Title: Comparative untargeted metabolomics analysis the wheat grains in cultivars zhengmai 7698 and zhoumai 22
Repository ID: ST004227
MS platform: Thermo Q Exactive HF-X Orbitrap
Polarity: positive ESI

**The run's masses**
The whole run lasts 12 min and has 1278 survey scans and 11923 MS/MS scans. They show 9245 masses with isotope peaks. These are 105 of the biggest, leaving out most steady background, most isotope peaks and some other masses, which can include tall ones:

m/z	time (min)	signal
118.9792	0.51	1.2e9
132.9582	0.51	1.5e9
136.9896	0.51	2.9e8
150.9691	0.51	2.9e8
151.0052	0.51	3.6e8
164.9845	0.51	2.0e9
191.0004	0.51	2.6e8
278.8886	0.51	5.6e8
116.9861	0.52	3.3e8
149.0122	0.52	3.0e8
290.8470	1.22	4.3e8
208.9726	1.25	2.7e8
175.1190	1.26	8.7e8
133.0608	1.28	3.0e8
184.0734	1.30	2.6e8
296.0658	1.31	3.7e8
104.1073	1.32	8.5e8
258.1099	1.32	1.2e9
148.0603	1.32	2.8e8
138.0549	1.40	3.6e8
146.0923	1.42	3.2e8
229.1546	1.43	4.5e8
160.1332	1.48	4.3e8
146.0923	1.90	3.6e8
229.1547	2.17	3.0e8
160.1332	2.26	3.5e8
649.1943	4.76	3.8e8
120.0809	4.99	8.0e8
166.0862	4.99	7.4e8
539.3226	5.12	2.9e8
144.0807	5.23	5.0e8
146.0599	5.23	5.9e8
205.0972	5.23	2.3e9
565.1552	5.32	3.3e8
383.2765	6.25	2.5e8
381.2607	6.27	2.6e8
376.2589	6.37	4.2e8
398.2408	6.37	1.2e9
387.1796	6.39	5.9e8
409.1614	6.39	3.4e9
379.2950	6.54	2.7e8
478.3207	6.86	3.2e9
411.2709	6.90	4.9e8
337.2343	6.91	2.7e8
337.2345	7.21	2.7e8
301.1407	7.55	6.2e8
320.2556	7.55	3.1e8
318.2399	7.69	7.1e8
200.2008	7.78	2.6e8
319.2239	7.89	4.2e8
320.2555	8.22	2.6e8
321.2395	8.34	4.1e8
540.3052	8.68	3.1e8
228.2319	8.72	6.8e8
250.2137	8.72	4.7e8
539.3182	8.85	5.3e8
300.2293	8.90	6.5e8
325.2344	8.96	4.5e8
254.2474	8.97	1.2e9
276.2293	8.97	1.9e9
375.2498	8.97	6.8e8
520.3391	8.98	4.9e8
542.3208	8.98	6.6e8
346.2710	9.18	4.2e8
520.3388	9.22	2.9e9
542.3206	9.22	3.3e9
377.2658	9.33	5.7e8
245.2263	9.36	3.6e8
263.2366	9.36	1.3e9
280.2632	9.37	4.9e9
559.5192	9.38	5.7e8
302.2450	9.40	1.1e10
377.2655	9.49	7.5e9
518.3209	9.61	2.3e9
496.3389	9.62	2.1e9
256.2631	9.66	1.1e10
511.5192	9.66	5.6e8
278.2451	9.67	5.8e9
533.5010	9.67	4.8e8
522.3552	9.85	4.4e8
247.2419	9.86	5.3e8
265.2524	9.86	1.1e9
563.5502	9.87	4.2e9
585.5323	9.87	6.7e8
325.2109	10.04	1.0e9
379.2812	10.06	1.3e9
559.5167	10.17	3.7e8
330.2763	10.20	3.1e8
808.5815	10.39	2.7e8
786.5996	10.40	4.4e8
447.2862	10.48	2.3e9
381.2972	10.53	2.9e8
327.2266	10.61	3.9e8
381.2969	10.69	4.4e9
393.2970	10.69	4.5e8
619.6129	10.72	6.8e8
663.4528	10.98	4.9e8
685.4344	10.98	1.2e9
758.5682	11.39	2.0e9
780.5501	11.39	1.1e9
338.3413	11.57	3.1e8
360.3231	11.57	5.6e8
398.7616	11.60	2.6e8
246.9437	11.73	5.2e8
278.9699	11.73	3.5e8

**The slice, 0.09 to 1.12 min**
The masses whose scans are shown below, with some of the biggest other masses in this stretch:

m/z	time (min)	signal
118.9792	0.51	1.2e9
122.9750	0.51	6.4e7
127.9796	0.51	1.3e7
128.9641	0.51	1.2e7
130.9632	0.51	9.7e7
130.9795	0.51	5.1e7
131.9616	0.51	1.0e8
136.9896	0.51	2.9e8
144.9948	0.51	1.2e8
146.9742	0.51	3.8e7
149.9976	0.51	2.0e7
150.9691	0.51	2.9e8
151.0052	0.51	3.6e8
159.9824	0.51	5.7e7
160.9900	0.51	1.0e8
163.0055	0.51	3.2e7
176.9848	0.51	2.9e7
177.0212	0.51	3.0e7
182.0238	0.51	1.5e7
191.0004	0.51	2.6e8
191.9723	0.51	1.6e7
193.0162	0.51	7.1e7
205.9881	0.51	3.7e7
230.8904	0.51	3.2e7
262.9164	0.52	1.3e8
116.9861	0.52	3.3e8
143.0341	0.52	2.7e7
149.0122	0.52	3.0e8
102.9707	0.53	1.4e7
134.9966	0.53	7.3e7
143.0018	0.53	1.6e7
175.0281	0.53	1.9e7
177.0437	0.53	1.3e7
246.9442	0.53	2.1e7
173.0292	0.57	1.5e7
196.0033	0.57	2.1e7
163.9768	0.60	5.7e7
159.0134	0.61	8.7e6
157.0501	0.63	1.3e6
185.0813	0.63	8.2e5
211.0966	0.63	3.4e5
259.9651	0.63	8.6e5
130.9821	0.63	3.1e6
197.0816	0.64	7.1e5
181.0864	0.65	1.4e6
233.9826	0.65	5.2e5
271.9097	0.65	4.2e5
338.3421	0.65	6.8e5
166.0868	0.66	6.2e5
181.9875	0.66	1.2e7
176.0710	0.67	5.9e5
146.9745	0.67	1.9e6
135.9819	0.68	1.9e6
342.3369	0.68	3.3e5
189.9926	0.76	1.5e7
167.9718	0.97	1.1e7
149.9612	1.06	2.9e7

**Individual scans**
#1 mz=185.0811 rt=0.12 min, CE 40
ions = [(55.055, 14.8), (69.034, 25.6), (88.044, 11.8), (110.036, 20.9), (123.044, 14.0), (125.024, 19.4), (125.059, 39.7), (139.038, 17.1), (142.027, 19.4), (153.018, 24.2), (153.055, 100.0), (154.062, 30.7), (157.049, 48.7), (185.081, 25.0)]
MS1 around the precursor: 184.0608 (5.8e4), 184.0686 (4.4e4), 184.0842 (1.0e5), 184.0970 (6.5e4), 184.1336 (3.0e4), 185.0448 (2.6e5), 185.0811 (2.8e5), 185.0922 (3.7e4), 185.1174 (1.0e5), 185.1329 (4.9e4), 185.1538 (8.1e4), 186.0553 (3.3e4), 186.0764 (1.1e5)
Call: Likely formula C9H12O4 ([M+H]+, ion C9H13O4+).
Peak assignments: 185.081 C9H13O4+ precursor; 157.049 C7H9O4+ (C2H4 lost); 154.062 C8H10O3+•; 153.055 C8H9O3+ (CH4O lost); 142.027 C6H6O4+•; 125.059 C7H9O2+ (C2H4O2 lost); 125.024 C6H5O3+ (C3H8O lost); 123.044 C7H7O2+ (C2H6O2 lost); 110.036 C6H6O2+•; 69.034 C4H5O+ (C5H8O3 lost); 55.055 C4H7+ (C5H6O4 lost)

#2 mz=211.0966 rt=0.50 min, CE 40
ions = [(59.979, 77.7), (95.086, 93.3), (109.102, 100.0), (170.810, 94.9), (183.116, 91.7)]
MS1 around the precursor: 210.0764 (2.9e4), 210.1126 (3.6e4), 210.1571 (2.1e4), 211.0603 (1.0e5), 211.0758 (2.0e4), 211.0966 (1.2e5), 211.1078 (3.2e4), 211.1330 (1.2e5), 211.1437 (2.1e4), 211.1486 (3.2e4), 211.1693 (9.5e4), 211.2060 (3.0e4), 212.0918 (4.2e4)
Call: Tentative composition C11H15O4+. The spectrum may be mixed.

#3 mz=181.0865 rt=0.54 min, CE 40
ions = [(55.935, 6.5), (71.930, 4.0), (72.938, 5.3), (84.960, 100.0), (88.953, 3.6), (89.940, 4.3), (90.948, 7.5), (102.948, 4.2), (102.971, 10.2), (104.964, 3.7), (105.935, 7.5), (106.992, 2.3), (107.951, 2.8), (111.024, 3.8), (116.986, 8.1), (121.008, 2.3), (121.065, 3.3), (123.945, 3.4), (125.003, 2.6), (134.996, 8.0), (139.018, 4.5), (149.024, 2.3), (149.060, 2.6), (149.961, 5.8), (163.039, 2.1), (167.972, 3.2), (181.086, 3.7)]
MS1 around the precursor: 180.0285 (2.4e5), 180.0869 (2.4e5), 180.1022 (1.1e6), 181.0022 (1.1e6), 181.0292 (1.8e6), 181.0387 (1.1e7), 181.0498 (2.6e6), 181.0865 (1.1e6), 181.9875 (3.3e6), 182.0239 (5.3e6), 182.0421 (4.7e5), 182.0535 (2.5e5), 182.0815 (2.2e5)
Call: Tentative composition C10H13O3+. Another ion of the same compound would help confirm this. Much of the strong signal is not assigned to this ion. The spectrum may be mixed.

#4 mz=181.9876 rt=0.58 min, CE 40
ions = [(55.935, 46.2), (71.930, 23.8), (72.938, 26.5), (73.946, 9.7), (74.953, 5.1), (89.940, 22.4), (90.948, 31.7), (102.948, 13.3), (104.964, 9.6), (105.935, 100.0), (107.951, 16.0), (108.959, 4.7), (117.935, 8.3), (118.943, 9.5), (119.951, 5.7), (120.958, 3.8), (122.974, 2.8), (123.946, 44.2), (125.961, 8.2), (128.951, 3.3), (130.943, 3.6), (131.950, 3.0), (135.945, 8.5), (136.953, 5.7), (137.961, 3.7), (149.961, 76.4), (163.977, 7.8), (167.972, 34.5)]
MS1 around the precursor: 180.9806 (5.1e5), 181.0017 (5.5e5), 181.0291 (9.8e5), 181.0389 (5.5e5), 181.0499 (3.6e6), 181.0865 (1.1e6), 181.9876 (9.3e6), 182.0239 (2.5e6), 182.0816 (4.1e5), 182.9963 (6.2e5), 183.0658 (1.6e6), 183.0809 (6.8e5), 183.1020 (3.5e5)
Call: Reads as inorganic or metal-containing ion.

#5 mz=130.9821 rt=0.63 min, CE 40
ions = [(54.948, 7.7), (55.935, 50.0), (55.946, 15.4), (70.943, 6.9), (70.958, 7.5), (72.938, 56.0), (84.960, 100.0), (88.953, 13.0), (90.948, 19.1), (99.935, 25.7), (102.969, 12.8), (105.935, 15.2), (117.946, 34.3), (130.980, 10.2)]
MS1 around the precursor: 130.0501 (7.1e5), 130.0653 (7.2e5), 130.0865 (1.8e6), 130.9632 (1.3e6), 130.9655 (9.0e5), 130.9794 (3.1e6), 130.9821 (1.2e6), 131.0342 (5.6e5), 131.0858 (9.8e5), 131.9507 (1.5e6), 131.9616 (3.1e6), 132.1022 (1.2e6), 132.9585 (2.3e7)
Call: Reads as inorganic or metal-containing ion. The spectrum may be mixed.

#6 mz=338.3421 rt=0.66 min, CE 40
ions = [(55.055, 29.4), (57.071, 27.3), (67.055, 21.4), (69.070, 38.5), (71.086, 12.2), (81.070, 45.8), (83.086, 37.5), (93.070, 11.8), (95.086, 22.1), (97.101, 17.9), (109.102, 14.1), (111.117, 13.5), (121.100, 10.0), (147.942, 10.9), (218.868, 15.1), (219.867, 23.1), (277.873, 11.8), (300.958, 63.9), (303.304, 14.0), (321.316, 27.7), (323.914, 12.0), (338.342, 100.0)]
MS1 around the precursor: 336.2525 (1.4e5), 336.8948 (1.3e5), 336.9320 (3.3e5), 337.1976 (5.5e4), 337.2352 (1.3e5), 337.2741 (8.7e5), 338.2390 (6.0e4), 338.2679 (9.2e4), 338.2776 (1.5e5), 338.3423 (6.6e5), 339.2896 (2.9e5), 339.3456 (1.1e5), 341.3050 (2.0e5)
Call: The ion is C22H44NO+. Likely class: Fatty Acyls.
Peak assignments: 338.342 C22H44NO+ precursor; 321.316 C22H41O+ (NH3 lost); 303.304 C22H39+ (H2O + NH3 lost); 111.117 C8H15+; 109.102 C8H13+; 97.101 C7H13+; 95.086 C7H11+; 93.070 C7H9+; 83.086 C6H11+; 81.070 C6H9+; 71.086 C5H11+; 69.070 C5H9+; 67.055 C5H7+; 57.071 C4H9+; 55.055 C4H7+

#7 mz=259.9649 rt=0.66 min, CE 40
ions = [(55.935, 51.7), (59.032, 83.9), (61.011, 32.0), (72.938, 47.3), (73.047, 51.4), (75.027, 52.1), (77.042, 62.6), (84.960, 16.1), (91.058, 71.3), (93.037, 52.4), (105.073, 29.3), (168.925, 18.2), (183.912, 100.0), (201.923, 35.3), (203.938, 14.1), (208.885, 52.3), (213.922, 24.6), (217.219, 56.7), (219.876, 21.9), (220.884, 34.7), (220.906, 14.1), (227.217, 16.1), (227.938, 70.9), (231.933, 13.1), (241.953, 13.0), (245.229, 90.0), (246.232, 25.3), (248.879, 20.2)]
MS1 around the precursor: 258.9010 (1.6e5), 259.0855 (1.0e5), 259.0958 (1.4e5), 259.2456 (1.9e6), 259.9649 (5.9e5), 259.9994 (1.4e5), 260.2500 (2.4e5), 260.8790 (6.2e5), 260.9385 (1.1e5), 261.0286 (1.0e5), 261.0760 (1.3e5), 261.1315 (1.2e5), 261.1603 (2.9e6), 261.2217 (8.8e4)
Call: Probably not a sample metabolite as such: iron adduct ion, FeC4H12O7S+. The spectrum may be mixed.

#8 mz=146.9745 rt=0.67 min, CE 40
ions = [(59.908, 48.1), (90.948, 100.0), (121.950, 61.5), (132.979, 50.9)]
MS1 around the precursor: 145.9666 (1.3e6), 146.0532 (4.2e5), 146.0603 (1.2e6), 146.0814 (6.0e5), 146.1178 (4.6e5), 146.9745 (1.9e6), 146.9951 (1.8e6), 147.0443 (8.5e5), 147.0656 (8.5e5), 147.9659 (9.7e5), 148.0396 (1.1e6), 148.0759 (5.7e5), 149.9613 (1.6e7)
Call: Reads as inorganic or metal-containing ion. The spectrum may be mixed.

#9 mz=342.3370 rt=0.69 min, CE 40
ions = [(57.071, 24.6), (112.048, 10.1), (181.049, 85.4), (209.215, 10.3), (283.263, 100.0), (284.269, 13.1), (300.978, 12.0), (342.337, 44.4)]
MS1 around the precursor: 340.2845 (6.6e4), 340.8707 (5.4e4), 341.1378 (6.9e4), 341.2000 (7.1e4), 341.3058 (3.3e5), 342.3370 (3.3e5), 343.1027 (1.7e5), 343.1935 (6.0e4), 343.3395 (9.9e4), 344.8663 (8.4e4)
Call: The ion is C21H44NO2+.
Ranked candidates for C21H44NO2 [M]+: hexadecanoylcholine, CCCCCCCCCCCCCCCC(=O)OCC[N+](C)(C)C: 0.13; other: 0.87
Peak assignments: 342.337 C21H44NO2+ precursor; 283.263 C18H35O2+ (C3H9N lost); 57.071 C4H9+

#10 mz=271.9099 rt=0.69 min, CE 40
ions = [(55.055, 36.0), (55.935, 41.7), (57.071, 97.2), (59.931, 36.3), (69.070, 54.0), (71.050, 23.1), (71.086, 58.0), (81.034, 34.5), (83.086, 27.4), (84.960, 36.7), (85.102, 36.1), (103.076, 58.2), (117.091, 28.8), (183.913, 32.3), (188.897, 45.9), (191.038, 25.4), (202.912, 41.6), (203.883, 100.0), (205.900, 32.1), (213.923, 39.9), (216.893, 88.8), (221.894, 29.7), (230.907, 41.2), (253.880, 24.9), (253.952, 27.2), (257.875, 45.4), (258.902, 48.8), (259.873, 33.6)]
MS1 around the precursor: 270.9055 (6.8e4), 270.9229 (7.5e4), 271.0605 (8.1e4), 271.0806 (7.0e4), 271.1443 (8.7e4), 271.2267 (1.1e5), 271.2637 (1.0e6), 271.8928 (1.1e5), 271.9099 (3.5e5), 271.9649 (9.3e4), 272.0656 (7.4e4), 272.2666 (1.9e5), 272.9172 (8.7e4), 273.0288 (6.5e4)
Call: Reads as inorganic or metal-containing ion. The spectrum may be mixed.

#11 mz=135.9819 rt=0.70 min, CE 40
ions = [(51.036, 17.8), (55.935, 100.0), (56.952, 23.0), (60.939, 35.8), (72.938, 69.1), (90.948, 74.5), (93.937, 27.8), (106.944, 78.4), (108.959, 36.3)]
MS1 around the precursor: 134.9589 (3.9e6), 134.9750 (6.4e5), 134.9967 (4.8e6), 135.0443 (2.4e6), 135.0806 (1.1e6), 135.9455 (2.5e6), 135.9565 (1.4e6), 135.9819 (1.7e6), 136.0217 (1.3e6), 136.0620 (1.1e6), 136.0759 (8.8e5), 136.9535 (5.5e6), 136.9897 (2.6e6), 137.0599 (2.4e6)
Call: Reads as inorganic or metal-containing ion. The spectrum may be mixed.

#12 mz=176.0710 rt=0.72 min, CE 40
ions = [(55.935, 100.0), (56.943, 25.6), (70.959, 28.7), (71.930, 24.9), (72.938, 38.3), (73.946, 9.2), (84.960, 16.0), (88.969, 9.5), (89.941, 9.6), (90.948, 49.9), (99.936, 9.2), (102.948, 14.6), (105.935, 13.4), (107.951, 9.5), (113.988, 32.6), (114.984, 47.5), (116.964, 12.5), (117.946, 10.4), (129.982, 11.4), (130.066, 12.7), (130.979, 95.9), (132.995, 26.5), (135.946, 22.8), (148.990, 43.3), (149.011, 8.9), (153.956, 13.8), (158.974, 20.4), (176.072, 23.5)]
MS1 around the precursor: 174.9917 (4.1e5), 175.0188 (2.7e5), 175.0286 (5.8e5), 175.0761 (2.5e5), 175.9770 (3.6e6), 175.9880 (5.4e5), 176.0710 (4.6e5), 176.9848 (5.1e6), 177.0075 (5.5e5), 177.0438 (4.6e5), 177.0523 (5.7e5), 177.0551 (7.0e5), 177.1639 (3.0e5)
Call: Tentative composition C10H10NO2+. This spectrum alone may not be enough to confirm it. Much of the strong signal is not assigned to this ion. The spectrum may be mixed.

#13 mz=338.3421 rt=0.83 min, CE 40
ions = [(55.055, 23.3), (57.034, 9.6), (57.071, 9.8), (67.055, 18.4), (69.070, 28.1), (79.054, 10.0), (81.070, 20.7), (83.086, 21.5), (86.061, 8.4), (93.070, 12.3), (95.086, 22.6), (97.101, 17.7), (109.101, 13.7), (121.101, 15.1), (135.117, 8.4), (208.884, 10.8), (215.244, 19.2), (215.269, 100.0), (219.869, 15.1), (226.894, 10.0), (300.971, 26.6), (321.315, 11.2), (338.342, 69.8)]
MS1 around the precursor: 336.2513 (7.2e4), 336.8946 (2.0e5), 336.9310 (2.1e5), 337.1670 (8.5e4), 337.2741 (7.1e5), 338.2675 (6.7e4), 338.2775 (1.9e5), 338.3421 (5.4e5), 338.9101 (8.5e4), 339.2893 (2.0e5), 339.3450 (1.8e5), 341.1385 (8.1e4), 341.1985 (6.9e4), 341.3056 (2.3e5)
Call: The ion is C22H44NO+.
Peak assignments: 338.342 C22H44NO+ precursor; 321.315 C22H41O+ (NH3 lost); 135.117 C10H15+; 121.101 C9H13+; 109.101 C8H13+; 97.101 C7H13+; 95.086 C7H11+; 93.070 C7H9+; 86.061 C4H8NO+; 83.086 C6H11+; 81.070 C6H9+; 79.054 C6H7+; 69.070 C5H9+; 67.055 C5H7+; 57.071 C4H9+; 57.034 C3H5O+; 55.055 C4H7+

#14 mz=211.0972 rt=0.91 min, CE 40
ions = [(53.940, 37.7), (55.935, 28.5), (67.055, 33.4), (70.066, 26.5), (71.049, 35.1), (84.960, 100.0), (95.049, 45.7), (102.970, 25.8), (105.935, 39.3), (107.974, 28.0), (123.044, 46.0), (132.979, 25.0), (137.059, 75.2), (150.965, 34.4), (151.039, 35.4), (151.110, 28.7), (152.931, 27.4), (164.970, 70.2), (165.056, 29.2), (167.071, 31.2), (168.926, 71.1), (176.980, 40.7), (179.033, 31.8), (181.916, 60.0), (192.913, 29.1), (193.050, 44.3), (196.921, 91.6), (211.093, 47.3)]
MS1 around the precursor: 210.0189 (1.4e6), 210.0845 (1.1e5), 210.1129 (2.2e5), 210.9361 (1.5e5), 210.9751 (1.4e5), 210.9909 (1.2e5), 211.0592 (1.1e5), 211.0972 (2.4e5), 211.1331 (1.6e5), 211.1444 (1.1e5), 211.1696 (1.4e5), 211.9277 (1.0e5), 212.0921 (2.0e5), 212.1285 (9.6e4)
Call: Small ions: 95.049 C6H7O+, 71.049 C4H7O+, 70.066 C4H8N+, 67.055 C5H7+. Formula: undetermined. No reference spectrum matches. The spectrum may be mixed.

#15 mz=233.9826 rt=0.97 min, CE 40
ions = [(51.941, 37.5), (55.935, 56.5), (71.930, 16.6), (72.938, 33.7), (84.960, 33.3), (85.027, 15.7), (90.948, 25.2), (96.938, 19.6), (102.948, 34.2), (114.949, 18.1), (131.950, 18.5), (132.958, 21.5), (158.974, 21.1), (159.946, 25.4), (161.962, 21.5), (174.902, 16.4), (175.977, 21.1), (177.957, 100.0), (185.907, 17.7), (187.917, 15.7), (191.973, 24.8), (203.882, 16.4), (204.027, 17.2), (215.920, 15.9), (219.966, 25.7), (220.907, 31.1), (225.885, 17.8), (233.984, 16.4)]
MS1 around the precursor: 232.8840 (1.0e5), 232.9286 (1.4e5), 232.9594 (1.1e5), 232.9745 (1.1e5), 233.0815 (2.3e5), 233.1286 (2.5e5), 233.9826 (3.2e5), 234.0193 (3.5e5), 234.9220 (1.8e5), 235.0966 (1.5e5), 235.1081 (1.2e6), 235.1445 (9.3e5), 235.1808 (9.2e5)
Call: Reads as inorganic or metal-containing ion. The spectrum may be mixed.

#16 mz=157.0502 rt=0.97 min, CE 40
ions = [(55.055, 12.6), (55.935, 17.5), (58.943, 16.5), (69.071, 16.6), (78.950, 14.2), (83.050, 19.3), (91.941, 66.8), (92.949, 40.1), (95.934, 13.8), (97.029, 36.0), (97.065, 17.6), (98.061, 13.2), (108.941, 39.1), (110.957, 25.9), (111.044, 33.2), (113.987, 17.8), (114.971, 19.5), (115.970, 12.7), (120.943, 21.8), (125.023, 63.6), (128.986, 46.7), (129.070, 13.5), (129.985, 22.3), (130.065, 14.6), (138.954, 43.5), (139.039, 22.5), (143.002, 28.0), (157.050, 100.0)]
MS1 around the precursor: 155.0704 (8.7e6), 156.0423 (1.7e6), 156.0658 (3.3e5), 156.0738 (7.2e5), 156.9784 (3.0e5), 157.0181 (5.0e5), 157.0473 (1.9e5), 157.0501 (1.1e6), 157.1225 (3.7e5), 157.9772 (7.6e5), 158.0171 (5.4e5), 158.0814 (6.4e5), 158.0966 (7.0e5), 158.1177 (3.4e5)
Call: Tentative composition C7H9O4+. Another ion of the same compound would help confirm this. Much of the strong signal is not assigned to this ion. The spectrum may be mixed.

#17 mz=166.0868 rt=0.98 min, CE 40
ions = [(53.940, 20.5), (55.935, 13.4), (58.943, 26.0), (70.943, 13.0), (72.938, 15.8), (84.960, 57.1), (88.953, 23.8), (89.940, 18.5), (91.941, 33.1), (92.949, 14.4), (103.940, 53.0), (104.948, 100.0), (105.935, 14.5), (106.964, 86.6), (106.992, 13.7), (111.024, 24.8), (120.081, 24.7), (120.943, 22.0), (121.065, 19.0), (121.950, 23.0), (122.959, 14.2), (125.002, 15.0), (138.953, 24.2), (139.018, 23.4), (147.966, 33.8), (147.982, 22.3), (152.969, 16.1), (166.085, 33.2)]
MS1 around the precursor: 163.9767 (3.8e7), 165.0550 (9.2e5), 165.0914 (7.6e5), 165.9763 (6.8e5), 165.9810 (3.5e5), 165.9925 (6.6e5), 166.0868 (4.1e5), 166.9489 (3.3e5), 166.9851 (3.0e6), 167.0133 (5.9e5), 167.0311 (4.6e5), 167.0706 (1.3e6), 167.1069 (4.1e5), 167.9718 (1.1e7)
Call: Small ions: 120.081 C8H10N+. Formula: undetermined. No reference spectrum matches. The spectrum may be mixed.

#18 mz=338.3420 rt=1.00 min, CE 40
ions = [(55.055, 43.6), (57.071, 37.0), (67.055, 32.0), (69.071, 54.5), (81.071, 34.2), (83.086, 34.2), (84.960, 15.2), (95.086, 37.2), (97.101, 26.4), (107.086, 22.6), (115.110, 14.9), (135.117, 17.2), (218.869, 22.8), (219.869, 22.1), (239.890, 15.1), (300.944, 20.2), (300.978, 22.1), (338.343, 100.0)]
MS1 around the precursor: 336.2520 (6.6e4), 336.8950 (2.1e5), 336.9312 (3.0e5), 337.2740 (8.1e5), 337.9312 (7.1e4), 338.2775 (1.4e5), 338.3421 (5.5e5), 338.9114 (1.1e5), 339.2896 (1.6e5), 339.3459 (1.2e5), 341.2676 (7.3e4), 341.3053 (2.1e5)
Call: The ion is C22H44NO+.
Peak assignments: 338.343 C22H44NO+ precursor; 135.117 C10H15+; 107.086 C8H11+; 97.101 C7H13+; 95.086 C7H11+; 83.086 C6H11+; 81.071 C6H9+; 69.071 C5H9+; 67.055 C5H7+; 57.071 C4H9+; 55.055 C4H7+

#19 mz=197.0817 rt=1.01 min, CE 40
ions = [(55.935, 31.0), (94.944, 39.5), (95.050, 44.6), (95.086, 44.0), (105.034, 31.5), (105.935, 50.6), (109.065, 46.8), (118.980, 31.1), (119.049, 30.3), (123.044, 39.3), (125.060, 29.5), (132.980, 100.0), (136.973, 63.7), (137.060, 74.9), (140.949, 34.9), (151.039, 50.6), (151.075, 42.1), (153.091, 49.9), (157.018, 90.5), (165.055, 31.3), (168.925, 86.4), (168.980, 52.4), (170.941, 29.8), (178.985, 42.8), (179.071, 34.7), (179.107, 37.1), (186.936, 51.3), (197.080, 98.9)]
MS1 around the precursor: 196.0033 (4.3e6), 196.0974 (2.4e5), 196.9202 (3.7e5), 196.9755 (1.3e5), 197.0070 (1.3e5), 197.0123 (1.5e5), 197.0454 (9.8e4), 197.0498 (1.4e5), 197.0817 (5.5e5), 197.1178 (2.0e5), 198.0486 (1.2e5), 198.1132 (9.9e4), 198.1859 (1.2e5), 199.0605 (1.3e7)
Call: Losses from the precursor: H2O to 179.071, CO2 to 153.091, C2H6O to 151.039, C2H4O2 to 137.060. Small ions: 109.065 C7H9O+, 95.086 C7H11+, 95.050 C6H7O+. Formula: undetermined. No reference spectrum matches. The spectrum may be mixed.

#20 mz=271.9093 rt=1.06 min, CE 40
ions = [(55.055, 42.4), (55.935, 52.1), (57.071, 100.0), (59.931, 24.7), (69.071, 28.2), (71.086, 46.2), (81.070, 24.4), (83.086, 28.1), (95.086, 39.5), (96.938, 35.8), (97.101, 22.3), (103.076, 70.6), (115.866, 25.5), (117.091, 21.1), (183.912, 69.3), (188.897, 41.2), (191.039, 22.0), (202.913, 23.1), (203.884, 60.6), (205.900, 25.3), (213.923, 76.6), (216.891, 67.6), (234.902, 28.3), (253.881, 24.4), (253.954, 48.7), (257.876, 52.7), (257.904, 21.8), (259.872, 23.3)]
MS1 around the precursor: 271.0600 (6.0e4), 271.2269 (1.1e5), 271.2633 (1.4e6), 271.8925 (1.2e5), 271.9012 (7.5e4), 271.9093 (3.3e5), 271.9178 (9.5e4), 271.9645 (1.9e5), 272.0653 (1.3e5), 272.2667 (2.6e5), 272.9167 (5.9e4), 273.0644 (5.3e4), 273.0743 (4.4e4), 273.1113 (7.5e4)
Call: Reads as inorganic or metal-containing ion. The spectrum may be mixed.

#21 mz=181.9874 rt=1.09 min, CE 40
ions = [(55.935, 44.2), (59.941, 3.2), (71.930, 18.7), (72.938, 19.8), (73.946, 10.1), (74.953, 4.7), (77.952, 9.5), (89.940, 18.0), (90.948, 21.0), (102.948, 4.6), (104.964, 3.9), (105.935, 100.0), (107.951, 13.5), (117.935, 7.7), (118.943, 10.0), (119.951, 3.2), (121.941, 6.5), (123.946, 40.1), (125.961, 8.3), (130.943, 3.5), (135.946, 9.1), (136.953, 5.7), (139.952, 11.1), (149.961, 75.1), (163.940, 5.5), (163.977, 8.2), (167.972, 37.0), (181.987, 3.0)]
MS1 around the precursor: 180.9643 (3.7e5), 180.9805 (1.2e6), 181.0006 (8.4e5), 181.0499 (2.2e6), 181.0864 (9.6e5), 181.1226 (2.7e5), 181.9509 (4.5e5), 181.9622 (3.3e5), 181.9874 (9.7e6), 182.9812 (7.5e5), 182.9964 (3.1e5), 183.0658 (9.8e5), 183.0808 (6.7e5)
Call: Reads as inorganic or metal-containing ion.

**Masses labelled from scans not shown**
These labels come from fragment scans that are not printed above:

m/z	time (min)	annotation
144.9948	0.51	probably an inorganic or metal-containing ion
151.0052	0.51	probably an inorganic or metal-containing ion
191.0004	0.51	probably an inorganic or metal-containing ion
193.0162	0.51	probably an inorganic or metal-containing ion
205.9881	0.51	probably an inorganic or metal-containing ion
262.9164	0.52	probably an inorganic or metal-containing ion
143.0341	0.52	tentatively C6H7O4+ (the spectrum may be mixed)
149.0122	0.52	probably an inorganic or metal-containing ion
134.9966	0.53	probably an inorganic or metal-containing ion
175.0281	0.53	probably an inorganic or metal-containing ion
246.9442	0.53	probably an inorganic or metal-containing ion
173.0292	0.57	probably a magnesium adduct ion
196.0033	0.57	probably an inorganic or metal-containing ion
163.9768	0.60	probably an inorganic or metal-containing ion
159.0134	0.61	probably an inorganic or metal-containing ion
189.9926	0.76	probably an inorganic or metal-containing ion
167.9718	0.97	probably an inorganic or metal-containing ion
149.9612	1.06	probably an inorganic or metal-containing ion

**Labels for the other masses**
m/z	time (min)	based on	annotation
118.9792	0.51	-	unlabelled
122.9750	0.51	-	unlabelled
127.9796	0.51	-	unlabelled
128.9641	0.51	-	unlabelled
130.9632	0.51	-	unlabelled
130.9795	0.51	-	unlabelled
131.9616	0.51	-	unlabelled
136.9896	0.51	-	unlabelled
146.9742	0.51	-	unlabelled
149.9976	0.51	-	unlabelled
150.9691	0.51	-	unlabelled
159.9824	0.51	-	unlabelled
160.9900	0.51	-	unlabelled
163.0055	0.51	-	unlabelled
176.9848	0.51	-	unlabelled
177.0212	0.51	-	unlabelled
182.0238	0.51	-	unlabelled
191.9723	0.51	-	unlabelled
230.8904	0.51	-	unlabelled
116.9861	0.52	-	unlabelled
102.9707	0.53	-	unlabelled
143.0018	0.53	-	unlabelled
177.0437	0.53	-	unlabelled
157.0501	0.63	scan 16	tentatively C7H9O4+ (the spectrum may be mixed)
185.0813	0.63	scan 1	probably C9H12O4 [M+H]+
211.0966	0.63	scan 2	tentatively C11H15O4+ (the spectrum may be mixed)
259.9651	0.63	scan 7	probably an iron adduct ion
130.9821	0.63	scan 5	probably an inorganic or metal-containing ion
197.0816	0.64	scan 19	unlabelled
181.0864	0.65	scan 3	tentatively C10H13O3+ (the spectrum may be mixed)
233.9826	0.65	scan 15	probably an inorganic or metal-containing ion
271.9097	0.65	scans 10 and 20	probably an inorganic or metal-containing ion
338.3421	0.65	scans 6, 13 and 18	C22H44NO+
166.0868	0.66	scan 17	unlabelled
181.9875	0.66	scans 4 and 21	probably an inorganic or metal-containing ion
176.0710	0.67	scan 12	tentatively C10H10NO2+ (the spectrum may be mixed)
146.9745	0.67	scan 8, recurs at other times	probably an inorganic or metal-containing ion (perhaps background, or a peak's tail)
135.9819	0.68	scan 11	probably an inorganic or metal-containing ion
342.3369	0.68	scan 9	C21H44NO2+